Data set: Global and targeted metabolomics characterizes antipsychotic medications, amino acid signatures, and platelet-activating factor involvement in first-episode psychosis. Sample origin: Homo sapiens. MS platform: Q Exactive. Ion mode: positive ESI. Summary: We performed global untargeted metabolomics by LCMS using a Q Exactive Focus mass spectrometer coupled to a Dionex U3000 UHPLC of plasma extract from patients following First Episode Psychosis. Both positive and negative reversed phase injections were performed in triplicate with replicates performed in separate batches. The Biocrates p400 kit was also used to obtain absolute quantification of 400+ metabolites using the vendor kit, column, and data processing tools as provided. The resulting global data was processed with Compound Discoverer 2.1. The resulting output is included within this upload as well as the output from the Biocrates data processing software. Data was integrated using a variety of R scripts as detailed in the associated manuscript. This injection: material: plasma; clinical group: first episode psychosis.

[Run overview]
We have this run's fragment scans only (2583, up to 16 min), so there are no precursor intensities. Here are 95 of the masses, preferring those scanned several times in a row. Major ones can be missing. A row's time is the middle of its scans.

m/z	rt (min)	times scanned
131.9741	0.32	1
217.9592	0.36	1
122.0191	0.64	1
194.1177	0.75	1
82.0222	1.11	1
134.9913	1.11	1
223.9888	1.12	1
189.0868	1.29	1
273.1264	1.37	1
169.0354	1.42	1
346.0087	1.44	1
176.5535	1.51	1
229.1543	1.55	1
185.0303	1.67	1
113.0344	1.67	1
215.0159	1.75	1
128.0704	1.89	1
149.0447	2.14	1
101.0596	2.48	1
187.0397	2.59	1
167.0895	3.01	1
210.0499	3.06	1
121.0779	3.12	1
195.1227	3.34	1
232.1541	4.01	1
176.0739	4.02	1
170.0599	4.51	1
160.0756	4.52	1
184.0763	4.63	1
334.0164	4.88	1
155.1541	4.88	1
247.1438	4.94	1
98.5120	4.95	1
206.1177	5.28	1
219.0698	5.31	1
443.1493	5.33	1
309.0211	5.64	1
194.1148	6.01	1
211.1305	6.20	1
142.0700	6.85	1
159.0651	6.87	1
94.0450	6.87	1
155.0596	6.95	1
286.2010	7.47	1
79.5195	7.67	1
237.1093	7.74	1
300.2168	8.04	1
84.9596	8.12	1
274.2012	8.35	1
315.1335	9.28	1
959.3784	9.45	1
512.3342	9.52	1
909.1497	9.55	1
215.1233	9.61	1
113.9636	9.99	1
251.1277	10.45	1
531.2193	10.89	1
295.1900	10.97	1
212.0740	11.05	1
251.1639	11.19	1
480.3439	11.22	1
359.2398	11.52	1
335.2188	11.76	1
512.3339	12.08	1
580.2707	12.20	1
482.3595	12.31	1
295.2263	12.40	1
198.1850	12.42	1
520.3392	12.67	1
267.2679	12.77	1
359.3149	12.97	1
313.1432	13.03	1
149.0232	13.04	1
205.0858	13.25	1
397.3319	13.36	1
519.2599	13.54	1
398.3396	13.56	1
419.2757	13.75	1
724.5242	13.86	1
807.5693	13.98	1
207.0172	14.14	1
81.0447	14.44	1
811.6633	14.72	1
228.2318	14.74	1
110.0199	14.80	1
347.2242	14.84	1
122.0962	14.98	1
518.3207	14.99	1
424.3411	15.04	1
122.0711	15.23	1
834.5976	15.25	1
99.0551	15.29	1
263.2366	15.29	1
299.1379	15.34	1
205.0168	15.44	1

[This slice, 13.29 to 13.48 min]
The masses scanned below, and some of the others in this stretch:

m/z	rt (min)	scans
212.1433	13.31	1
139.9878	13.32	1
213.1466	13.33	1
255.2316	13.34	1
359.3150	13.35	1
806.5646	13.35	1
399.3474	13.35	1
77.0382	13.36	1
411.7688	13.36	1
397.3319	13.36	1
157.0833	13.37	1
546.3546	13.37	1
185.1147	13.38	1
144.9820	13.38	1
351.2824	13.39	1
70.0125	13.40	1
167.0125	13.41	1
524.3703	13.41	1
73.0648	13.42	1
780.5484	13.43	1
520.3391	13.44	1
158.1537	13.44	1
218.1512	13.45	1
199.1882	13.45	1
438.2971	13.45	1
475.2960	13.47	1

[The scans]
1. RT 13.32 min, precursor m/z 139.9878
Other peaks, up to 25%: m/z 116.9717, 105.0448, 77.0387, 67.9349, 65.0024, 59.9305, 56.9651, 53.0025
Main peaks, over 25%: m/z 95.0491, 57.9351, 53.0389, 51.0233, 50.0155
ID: No formula scored well. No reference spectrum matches.

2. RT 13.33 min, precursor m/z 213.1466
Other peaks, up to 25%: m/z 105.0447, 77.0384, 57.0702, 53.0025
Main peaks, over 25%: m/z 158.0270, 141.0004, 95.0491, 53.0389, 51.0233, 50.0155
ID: Ion formula C15H18N+; adduct and structure open. What was isolated is the M+1 isotope of that ion.

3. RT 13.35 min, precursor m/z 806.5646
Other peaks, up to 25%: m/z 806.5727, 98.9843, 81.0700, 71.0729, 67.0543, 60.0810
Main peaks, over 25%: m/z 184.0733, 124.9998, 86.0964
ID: Probably PC 38:6, C46H80NO8P, as [M+H]+.
Peak assignments:
  60.0810 = C3H10N+
  67.0543 = C5H7+
  86.0964 = C5H12N+
  98.9843 = H4O4P+
  124.9998 = C2H6O4P+
  184.0733 = C5H15NO4P+
  806.5727 = precursor

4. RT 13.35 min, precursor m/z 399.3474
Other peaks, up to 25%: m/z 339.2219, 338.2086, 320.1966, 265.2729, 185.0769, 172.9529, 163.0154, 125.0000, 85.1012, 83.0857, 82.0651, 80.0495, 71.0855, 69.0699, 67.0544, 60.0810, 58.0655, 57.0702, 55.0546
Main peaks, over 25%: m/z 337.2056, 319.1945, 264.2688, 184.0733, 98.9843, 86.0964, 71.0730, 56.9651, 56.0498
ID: By mass alone: 86.0964 C5H12N+, 85.1012 C6H13+, 82.0651 C5H8N+, 71.0855 C5H11+, 67.0544 C5H7+, 60.0810 C3H10N+, 58.0655 C3H8N+, 57.0702 C4H9+, 56.0498 C3H6N+, 55.0546 C4H7+. No formula scored well. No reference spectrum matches.

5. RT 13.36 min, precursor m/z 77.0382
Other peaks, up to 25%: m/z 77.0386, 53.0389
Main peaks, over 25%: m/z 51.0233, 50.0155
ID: [M+H-H2O]+ of C6H6O; best candidate, uncertain: Phenol, Oc1ccccc1.
Peak assignments:
  50.0155 = C4H2+•
  51.0233 = C4H3+ (C2H2 lost)
  77.0386 = precursor
Structure candidates for C6H6O [M+H-H2O]+, most likely first:
  Phenol, Oc1ccccc1, p=67%
  something else, p=33%

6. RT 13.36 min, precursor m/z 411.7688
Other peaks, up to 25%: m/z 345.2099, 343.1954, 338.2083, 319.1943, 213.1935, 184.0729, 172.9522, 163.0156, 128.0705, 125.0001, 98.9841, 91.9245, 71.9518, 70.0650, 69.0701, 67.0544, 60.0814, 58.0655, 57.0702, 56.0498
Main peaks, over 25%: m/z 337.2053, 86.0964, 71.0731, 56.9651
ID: By mass alone: 86.0964 C5H12N+, 70.0650 C4H8N+, 58.0655 C3H8N+, 57.0702 C4H9+, 56.0498 C3H6N+. No formula scored well. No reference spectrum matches.

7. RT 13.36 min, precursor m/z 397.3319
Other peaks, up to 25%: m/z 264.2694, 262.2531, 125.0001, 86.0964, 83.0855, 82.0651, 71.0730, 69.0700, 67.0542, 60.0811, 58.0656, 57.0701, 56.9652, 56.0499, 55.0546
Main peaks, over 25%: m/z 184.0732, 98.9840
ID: By mass alone: 86.0964 C5H12N+, 82.0651 C5H8N+, 69.0700 C5H9+, 67.0542 C5H7+, 60.0811 C3H10N+, 57.0701 C4H9+, 56.0499 C3H6N+, 55.0546 C4H7+. No formula scored well. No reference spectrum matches.

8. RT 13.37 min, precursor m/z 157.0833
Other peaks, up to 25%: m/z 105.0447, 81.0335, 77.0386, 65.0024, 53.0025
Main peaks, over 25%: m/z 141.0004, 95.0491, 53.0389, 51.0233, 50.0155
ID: Candidate ion formulas, none certain: C6H14NaO3+, score 0.11. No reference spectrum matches.

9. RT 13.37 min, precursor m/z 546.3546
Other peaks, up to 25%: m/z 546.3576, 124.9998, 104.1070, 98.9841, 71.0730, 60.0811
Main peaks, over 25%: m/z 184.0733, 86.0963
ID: Ion formula probably C26H54NNaO7P+. This ion alone may not settle the call.
Peak assignments:
  60.0811 = C3H10N+
  86.0963 = C5H12N+
  546.3576 = precursor

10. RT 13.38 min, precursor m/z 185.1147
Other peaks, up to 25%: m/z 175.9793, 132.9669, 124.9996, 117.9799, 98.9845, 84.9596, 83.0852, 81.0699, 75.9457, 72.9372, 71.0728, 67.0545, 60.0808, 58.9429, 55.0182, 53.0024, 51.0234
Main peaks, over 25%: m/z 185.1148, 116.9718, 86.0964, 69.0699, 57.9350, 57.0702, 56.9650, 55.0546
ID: By mass alone: 60.0808 C3H10N+, 57.0702 C4H9+. No formula scored well. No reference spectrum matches.

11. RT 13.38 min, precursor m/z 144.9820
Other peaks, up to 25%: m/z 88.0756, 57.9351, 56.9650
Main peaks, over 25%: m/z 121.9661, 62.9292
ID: Likely inorganic or metal-containing ion.

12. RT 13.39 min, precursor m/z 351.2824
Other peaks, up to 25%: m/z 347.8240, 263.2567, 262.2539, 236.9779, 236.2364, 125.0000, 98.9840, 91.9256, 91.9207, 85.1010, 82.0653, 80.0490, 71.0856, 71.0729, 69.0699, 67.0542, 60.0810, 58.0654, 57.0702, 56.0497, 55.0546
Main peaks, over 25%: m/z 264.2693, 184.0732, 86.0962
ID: By mass alone: 86.0962 C5H12N+, 82.0653 C5H8N+, 80.0490 C5H6N+, 71.0856 C5H11+, 69.0699 C5H9+, 60.0810 C3H10N+, 57.0702 C4H9+, 56.0497 C3H6N+, 55.0546 C4H7+. No formula scored well. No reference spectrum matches.

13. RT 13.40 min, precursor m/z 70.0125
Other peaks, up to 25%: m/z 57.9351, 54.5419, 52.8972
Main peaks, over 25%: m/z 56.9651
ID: Likely inorganic or metal-containing ion. A better scan would help confirm this.

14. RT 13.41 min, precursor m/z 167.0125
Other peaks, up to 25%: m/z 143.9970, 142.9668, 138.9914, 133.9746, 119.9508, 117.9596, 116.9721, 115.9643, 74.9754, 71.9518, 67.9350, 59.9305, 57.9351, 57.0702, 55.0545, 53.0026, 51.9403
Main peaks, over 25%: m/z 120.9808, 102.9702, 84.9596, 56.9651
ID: Likely inorganic or metal-containing ion.

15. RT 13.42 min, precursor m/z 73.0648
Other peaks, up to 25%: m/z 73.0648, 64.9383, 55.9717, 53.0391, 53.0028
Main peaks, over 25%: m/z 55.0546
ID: C4H9O+; most likely C4H8O as [M+H]+. No structure assigned.
Peak assignments:
  55.0546 = C4H7+ (H2O lost)
  73.0648 = precursor
Structure candidates for C4H8O [M+H]+, most likely first:
  Tetrahydrofuran, C1CCOC1, p=34%
  Butanone, CCC(C)=O, p=8%
  2-methylpropanal, CC(C)C=O, p=6%
  Cyclobutanol, OC1CCC1, p=3%
  something else, p=49%

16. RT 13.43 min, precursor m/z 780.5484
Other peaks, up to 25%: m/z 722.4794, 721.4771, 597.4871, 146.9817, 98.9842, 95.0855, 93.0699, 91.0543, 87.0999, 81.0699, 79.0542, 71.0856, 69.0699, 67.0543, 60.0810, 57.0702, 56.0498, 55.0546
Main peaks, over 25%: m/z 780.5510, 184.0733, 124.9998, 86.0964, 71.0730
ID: Tentatively the lipid PC 36:5 (C44H78NO8P, [M+H]+).
Peak assignments:
  55.0546 = C4H7+
  56.0498 = C3H6N+
  57.0702 = C4H9+
  60.0810 = C3H10N+
  67.0543 = C5H7+
  69.0699 = C5H9+
  71.0856 = C5H11+
  79.0542 = C6H7+
  81.0699 = C6H9+
  86.0964 = C5H12N+
  93.0699 = C7H9+
  95.0855 = C7H11+
  98.9842 = H4O4P+
  124.9998 = C2H6O4P+
  184.0733 = C5H15NO4P+
  721.4771 = C41H70O8P+ (C3H9N lost)
  780.5510 = precursor

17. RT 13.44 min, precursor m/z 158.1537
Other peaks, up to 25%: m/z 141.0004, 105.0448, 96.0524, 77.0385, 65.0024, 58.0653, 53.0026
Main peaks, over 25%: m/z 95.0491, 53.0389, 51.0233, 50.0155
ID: No formula scored well. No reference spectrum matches.

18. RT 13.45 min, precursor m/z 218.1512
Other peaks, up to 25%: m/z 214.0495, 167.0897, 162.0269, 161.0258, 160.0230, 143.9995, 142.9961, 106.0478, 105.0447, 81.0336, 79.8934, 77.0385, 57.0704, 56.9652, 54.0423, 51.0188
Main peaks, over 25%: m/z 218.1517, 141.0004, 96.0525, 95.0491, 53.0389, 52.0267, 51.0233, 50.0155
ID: C12H21NNaO+; most likely C12H21NO as [M+Na]+. No structure assigned. This ion alone may not settle the call.
Peak assignments:
  50.0155 = C4H2+•
  51.0233 = C4H3+
  53.0389 = C4H5+
  57.0704 = C4H9+
  77.0385 = C6H5+
  95.0491 = C6H7O+
  218.1517 = precursor

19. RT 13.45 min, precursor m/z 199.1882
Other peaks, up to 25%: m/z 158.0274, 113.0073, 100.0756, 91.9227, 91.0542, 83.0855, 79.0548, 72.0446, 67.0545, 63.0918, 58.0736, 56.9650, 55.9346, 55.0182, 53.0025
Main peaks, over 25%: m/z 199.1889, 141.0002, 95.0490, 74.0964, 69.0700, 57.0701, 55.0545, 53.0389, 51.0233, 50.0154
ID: C12H24NO+; most likely C12H23NO as [M+H]+. No structure assigned. What was isolated is the M+1 isotope of that ion.

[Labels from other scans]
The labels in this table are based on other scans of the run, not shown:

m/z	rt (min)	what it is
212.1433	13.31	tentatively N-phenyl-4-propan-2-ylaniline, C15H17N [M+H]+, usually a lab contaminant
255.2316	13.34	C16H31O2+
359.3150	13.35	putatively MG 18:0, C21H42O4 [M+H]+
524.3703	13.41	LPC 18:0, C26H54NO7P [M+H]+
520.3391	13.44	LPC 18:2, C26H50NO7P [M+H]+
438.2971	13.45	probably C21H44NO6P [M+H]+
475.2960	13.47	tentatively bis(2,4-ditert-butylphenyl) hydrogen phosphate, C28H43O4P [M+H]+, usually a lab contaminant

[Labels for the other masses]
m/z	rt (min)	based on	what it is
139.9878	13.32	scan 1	unassigned
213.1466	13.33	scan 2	perhaps an isotope peak of C15H18N+
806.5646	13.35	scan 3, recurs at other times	likely PC 38:6, C46H80NO8P [M+H]+ (perhaps background, or a peak's tail)
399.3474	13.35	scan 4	unassigned
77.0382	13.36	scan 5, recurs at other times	tentatively Phenol, C6H6O [M+H-H2O]+ (perhaps background, or a peak's tail)
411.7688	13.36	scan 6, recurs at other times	unassigned (perhaps background, or a peak's tail)
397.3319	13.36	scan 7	unassigned
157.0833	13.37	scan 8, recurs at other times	unassigned (perhaps background, or a peak's tail)
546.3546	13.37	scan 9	tentatively C26H54NNaO7P+
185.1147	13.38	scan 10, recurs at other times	unassigned (perhaps background, or a peak's tail)
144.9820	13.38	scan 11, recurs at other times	probably an inorganic or metal-containing ion (perhaps background, or a peak's tail)
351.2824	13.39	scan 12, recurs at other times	unassigned (perhaps background, or a peak's tail)
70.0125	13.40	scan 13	probably an inorganic or metal-containing ion
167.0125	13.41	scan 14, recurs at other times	probably an inorganic or metal-containing ion (perhaps background, or a peak's tail)
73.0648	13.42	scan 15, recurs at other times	probably C4H8O [M+H]+ (perhaps background, or a peak's tail)
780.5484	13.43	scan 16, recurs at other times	tentatively PC 36:5, C44H78NO8P [M+H]+ (perhaps background, or a peak's tail)
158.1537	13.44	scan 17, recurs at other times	unassigned (perhaps background, or a peak's tail)
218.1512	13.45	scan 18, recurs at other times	probably C12H21NO [M+Na]+ (perhaps background, or a peak's tail)
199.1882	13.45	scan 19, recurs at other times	perhaps an isotope peak of C12H24NO+ (perhaps background, or a peak's tail)